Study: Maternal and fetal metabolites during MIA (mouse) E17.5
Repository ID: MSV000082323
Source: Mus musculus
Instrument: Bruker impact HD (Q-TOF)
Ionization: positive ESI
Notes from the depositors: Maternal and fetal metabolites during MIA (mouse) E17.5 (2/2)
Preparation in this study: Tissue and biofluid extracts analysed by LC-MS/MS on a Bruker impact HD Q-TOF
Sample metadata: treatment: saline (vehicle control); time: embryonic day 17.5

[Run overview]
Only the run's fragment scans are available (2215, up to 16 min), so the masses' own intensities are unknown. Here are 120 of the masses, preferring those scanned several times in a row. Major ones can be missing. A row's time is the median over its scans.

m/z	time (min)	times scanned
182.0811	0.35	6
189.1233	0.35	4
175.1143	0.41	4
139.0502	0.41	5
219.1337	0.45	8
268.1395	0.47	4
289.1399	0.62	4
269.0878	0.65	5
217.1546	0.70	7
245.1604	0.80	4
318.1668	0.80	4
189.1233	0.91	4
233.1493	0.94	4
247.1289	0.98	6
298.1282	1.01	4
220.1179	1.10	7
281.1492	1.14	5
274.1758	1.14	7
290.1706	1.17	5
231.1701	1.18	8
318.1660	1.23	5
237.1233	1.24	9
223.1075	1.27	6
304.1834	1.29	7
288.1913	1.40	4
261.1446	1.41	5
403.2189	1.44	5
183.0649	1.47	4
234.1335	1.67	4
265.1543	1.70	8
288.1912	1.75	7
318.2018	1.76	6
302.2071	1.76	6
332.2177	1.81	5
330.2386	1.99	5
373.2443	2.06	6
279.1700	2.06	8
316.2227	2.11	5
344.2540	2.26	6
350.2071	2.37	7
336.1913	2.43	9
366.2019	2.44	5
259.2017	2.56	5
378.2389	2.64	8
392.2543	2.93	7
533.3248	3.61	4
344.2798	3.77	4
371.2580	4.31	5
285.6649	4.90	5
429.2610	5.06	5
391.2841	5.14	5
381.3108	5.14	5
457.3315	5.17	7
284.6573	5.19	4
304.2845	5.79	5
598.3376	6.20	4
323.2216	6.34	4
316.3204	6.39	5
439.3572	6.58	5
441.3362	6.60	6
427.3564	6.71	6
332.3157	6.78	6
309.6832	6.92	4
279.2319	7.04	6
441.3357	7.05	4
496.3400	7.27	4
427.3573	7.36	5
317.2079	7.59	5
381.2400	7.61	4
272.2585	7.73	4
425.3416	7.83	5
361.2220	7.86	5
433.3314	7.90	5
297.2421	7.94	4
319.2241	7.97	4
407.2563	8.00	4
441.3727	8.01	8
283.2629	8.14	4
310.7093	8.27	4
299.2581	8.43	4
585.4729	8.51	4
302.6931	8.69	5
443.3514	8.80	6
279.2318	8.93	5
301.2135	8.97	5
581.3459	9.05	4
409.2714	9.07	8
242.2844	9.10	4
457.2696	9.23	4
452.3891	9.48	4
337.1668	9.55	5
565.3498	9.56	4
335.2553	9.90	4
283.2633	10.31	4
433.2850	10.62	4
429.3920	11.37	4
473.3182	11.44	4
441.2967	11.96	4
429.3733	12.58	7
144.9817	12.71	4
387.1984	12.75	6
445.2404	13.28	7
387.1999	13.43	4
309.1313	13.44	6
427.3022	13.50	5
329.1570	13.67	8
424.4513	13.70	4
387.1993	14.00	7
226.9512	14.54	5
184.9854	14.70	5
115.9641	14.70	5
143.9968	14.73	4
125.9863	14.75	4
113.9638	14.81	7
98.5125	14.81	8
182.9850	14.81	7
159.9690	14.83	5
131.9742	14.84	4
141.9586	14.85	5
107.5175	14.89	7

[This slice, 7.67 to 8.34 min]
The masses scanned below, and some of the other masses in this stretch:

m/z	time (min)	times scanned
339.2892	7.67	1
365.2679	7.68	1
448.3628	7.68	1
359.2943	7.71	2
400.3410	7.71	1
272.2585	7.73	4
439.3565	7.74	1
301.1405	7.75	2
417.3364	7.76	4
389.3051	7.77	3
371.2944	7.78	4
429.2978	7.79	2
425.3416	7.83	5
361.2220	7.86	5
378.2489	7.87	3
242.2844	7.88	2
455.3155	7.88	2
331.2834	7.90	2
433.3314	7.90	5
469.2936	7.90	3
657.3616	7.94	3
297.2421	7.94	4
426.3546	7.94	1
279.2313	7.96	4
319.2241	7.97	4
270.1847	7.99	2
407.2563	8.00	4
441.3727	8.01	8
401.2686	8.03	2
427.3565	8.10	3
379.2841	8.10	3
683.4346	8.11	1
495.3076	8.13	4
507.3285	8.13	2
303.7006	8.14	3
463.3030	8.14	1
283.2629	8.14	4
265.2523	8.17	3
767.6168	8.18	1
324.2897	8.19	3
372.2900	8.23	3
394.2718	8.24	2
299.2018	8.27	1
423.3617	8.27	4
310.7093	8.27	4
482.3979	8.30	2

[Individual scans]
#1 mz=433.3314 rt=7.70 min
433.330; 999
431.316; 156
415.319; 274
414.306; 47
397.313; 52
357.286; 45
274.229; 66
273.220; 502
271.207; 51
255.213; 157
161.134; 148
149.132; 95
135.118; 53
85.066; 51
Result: Composition C27H45O4+; not identified further. This scan alone may not settle the call.
Fragment ions:
  149.132: C11H17+
  271.207: C19H27O+
  273.220: C19H29O+
  274.229: C19H30O+•
  415.319: C27H43O3+ (loss of H2O)
  433.330: C27H45O4+ (precursor)
Ranked candidates for C27H44O4 [M+H]+:
  CC1COC(C2(O)OC3CC4C5CCC6CC(O)CCC6(C)C5CCC4(C)C3C2C)C1 10%
  CC1C2C(CC3C4CCC5CC(O)CCC5(C)C4C(O)CC32C)OC12CCC(C)(C)O2 4%
  Digalogenin, CC1CCC2(OC1)OC1C(O)C3C4CCC5CC(O)CCC5(C)C4CCC3(C)C1C2C 4%
  CC1COC2(OC3CC4C5CCC6CC(O)CCC6(C)C5CCC4(C)C3C2C)C1CO 4%
  CC1CCC2(OC1)OC1CC3C4CCC5CCCC(O)C5(C)C4CC(O)C3(C)C1C2C 3%
  something else 75%

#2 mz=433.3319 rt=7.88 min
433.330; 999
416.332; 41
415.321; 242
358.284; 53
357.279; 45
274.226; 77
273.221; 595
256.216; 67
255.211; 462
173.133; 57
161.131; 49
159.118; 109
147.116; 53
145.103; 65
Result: C27H45O4+; most likely C27H44O4 as [M+H]+. No structure assigned.
Fragment ions:
  147.116: C11H15+
  173.133: C13H17+
  255.211: C19H27+
  273.221: C19H29O+
  357.279: C24H37O2+ (loss of C3H8O2)
  415.321: C27H43O3+ (loss of H2O)
  433.330: C27H45O4+ (precursor)

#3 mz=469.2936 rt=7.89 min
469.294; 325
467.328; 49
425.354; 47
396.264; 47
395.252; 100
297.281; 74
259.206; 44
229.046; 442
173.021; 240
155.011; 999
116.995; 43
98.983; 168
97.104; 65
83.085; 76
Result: Ion formula probably C22H46O8P+. This scan alone may not settle the call.
Fragment ions:
  83.085: C6H11+
  155.011: C3H8O5P+
  173.021: C3H10O6P+
  229.046: C6H14O7P+
  469.294: C22H46O8P+ (precursor)

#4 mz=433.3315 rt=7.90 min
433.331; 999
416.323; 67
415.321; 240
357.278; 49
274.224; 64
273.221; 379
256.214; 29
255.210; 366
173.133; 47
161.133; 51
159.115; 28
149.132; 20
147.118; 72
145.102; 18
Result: C27H45O4+; most likely C27H44O4 as [M+H]+. No structure assigned.
Fragment ions:
  147.118: C11H15+
  149.132: C11H17+
  161.133: C12H17+
  173.133: C13H17+
  255.210: C19H27+
  273.221: C19H29O+
  357.278: C24H37O2+ (loss of C3H8O2)
  415.321: C27H43O3+ (loss of H2O)
  433.331: C27H45O4+ (precursor)

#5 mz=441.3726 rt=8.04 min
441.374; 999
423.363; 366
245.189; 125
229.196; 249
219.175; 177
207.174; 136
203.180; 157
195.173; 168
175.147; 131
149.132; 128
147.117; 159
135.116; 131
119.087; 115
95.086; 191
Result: Composition C30H49O2+; not identified further. Likely class: Prenol lipids.
Fragment ions:
  95.086: C7H11+
  135.116: C10H15+
  147.117: C11H15+
  149.132: C11H17+
  203.180: C15H23+
  207.174: C14H23O+
  219.175: C15H23O+
  229.196: C17H25+
  245.189: C17H25O+
  423.363: C30H47O+ (loss of H2O)
  441.374: C30H49O2+ (precursor)

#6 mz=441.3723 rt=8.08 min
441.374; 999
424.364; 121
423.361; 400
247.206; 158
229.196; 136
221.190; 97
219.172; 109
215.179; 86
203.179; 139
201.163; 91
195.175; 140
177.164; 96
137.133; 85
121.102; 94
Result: Composition C30H49O2+; not identified further.
Fragment ions:
  121.102: C9H13+
  137.133: C10H17+
  177.164: C13H21+
  195.175: C13H23O+
  201.163: C15H21+
  203.179: C15H23+
  215.179: C16H23+
  221.190: C15H25O+
  229.196: C17H25+
  247.206: C17H27O+
  423.361: C30H47O+ (loss of H2O)
  441.374: C30H49O2+ (precursor)

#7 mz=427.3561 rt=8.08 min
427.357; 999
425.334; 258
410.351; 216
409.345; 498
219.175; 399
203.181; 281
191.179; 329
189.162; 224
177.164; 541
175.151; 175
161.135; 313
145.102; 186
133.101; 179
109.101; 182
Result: Composition C29H47O2+; not identified further.

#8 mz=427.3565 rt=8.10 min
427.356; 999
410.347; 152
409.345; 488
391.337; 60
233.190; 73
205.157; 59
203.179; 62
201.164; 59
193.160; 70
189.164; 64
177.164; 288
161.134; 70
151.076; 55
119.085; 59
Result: Composition C29H47O2+; not identified further.
Fragment ions:
  119.085: C9H11+
  151.076: C9H11O2+
  177.164: C13H21+
  189.164: C14H21+
  201.164: C15H21+
  203.179: C15H23+
  233.190: C16H25O+
  391.337: C29H43+ (loss of 2 H2O)
  409.345: C29H45O+ (loss of H2O)
  427.356: C29H47O2+ (precursor)

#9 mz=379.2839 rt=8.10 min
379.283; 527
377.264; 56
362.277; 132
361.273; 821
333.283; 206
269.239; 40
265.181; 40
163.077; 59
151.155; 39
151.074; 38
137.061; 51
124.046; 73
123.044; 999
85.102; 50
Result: Losses from the precursor: H2O to 361.273. Ranked ion formulas (unconfirmed): C23H39O4+, score 0.95. Assuming C23H39O4+: fragments: 361.273 C23H37O3+, 137.061 C8H9O2+, 123.044 C7H7O2+.

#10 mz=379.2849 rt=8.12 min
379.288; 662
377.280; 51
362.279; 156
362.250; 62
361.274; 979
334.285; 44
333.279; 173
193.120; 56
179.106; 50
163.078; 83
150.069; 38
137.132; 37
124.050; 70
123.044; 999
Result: Losses from the precursor: H2O to 361.274, CH2O2 to 333.279. Ranked ion formulas (unconfirmed): C23H39O4+, score 0.94. Assuming C23H39O4+: assigned product ions: 361.274 C23H37O3+, 333.279 C22H37O2+, 179.106 C11H15O2+, 123.044 C7H7O2+.

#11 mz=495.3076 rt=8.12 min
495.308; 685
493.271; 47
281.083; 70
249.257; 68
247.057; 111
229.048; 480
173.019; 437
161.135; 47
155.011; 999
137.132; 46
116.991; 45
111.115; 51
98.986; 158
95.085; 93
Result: C24H48O8P+; most likely C24H47O8P as [M+H]+. No structure assigned. Likely class: Glycerophospholipids. This scan alone may not settle the call.
Fragment ions:
  95.085: C7H11+
  137.132: C10H17+
  155.011: C3H8O5P+
  229.048: C6H14O7P+
  247.057: C6H16O8P+
  249.257: C18H33+
  495.308: C24H48O8P+ (precursor)

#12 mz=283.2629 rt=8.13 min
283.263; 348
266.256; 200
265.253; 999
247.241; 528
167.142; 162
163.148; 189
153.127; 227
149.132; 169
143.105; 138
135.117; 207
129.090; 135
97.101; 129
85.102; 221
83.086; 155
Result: Composition C18H35O2+; not identified further.
Fragment ions:
  83.086: C6H11+
  85.102: C6H13+
  97.101: C7H13+
  129.090: C7H13O2+
  135.117: C10H15+
  149.132: C11H17+
  153.127: C10H17O+
  247.241: C18H31+ (loss of 2 H2O)
  265.253: C18H33O+ (loss of H2O)
  283.263: C18H35O2+ (precursor)

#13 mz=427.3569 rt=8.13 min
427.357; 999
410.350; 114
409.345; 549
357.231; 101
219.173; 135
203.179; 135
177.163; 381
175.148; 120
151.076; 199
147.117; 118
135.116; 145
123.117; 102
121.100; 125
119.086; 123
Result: Composition C29H47O2+; not identified further.
Fragment ions:
  119.086: C9H11+
  123.117: C9H15+
  135.116: C10H15+
  147.117: C11H15+
  175.148: C13H19+
  177.163: C13H21+
  203.179: C15H23+
  409.345: C29H45O+ (loss of H2O)
  427.357: C29H47O2+ (precursor)

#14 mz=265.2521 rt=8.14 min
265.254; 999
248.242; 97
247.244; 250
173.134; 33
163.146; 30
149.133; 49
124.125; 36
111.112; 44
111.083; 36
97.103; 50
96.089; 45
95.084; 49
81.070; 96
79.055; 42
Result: By mass alone: 149.133 C11H17+, 81.070 C6H9+.

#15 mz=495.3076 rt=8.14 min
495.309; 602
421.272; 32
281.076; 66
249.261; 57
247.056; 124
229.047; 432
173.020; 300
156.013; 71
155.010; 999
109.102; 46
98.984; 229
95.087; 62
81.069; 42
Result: Likely the lipid LPG O-18:2 (C24H47O8P, [M+H]+).
Fragment ions:
  81.069: C6H9+
  98.984: H4O4P+
  155.010: C3H8O5P+
  173.020: C3H10O6P+
  229.047: C6H14O7P+
  495.309: C24H48O8P+ (precursor)

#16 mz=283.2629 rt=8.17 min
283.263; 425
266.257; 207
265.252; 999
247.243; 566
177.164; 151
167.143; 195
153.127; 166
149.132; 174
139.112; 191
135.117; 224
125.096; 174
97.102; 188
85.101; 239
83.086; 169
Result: Composition C18H35O2+; not identified further.
Fragment ions:
  83.086: C6H11+
  85.101: C6H13+
  97.102: C7H13+
  125.096: C8H13O+
  135.117: C10H15+
  139.112: C9H15O+
  149.132: C11H17+
  153.127: C10H17O+
  167.143: C11H19O+
  247.243: C18H31+ (loss of 2 H2O)
  265.252: C18H33O+ (loss of H2O)
  283.263: C18H35O2+ (precursor)

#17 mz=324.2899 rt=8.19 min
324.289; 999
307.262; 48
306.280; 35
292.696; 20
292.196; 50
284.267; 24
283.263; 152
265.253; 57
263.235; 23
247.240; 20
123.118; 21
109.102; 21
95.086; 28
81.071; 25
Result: Composition C20H38NO2+; not identified further.
Fragment ions:
  95.086: C7H11+
  109.102: C8H13+
  123.118: C9H15+
  265.253: C18H33O+ (loss of C2H5NO)
  283.263: C18H35O2+ (loss of C2H3N)
  306.280: C20H36NO+ (loss of H2O)
  307.262: C20H35O2+ (loss of NH3)
  324.289: C20H38NO2+ (precursor)

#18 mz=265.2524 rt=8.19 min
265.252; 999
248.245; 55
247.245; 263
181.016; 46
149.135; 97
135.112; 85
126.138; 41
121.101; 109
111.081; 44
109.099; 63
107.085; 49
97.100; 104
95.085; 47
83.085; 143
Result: Composition C18H33O+; not identified further.

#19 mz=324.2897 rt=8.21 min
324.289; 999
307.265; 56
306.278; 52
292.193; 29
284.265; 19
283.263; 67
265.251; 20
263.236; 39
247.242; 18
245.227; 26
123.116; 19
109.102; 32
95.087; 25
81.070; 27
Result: Composition C20H38NO2+; not identified further.
Fragment ions:
  81.070: C6H9+
  109.102: C8H13+
  245.227: C18H29+
  247.242: C18H31+ (loss of C2H7NO2)
  263.236: C18H31O+ (loss of C2H7NO)
  265.251: C18H33O+ (loss of C2H5NO)
  283.263: C18H35O2+ (loss of C2H3N)
  306.278: C20H36NO+ (loss of H2O)
  324.289: C20H38NO2+ (precursor)

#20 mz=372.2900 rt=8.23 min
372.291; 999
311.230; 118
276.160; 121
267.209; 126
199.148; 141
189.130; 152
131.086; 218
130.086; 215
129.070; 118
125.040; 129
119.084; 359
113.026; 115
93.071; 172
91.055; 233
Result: Ion formula probably C24H38NO2+. This scan alone may not settle the call.

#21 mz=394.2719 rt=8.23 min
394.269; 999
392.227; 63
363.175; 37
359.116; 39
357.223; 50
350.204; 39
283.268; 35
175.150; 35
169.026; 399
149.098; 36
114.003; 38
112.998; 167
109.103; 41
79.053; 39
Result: Tentatively the lipid NAE 22:6 (C24H37NO2, [M+Na]+). Another ion of the same compound would help confirm this.
Fragment ions:
  169.026: C9H6NaO2+
  394.269: C24H37NNaO2+ (precursor)

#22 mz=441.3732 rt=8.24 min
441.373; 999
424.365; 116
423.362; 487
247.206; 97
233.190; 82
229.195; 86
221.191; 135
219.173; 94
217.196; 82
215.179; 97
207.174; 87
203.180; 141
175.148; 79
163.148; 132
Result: Level 3: C30H48O2 | [M+H]+ | Soyaspongenol C or isomer | CC12CCC(O)C(C)(CO)C1CCC1(C)C2CC=C2C3CC(C)(C)C=CC3(C)CCC21C.
Fragment ions:
  163.148: C12H19+
  175.148: C13H19+
  203.180: C15H23+
  215.179: C16H23+
  217.196: C16H25+
  229.195: C17H25+
  233.190: C16H25O+
  247.206: C17H27O+
  423.362: C30H47O+ (loss of H2O)
  441.373: C30H49O2+ (precursor)

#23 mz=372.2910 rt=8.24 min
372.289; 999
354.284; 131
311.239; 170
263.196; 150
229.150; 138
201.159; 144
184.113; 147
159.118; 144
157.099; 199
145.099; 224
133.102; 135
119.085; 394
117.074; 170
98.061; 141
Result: Appears at about the same time as scan 21, and the two masses fit one molecule, C24H37NO2, as [M+Na]+ there and [M+H]+ here. So this ion is probably C24H38NO2+.

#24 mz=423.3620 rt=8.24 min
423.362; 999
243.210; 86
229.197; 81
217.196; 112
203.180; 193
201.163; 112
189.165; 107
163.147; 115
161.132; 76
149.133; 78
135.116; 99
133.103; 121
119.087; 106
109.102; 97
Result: Composition C30H47O+; not identified further.

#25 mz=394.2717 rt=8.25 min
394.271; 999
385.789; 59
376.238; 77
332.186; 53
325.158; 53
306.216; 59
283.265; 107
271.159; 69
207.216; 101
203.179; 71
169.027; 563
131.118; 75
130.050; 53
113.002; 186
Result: Ion formula probably C24H37NNaO2+. Another ion of the same compound would help confirm this.

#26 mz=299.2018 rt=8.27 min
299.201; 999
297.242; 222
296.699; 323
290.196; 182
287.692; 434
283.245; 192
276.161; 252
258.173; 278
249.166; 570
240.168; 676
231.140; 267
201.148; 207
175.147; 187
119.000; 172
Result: Losses from the precursor: C5H8 to 231.140.

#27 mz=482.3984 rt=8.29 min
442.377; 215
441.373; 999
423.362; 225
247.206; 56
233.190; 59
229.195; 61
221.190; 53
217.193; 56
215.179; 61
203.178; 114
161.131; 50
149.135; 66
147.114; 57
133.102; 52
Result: Composition C32H52NO2+; not identified further. Another ion of the same compound would help confirm this.
Fragment ions:
  133.102: C10H13+
  215.179: C16H23+
  221.190: C15H25O+
  229.195: C17H25+
  233.190: C16H25O+
  247.206: C17H27O+
  423.362: C30H47O+ (loss of C2H5NO)
  441.373: C30H49O2+ (loss of C2H3N)

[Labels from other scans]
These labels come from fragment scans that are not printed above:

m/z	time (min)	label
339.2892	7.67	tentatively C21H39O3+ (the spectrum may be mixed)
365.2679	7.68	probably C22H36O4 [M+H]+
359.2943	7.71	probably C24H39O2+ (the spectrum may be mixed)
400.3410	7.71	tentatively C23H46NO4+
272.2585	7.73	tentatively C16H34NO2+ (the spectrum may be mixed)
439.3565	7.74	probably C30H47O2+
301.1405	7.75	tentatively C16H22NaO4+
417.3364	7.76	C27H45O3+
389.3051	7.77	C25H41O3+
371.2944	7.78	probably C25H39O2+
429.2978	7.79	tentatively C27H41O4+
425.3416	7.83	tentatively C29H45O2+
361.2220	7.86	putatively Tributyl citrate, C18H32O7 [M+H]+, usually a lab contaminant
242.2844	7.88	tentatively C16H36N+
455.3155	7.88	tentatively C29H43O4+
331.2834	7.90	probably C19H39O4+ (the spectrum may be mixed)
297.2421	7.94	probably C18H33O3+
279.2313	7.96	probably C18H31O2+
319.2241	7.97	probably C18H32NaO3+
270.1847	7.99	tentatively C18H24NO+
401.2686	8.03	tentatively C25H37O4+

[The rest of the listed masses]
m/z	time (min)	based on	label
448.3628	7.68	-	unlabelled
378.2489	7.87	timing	probably [M+NH4]+ of the molecule that gives 361.2220 (putatively Tributyl citrate), usually a lab contaminant
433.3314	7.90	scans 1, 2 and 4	probably C27H44O4 [M+H]+
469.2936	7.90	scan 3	tentatively C22H46O8P+
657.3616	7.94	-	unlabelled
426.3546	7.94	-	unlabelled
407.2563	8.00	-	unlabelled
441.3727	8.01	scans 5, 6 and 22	tentatively Soyaspongenol C or an isomer, C30H48O2 [M+H]+
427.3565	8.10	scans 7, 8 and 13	probably C29H47O2+
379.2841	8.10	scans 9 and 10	unlabelled
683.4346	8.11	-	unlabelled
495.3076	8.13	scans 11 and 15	likely LPG O-18:2, C24H47O8P [M+H]+
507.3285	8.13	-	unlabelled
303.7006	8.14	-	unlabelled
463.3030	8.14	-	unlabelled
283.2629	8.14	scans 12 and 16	C18H35O2+
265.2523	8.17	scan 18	probably C18H33O+
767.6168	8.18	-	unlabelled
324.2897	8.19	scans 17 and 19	C20H38NO2+
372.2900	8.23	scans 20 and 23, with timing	probably [M+H]+ of the molecule that gives 394.2718 (tentatively NAE 22:6)
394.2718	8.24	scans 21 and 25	tentatively NAE 22:6, C24H37NO2 [M+Na]+
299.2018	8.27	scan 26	unlabelled
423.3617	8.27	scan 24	probably C30H47O+
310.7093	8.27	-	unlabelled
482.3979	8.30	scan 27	probably C32H52NO2+

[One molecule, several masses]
- At 7.86 min, 2 masses probably come from one molecule, putatively Tributyl citrate (C18H32O7), usually a lab contaminant: 361.2220 [M+H]+ and 378.2489 [M+NH4]+.
- At 8.24 min, 2 masses probably come from one molecule, tentatively NAE 22:6 (C24H37NO2): 394.2718 [M+Na]+ and 372.2900 [M+H]+.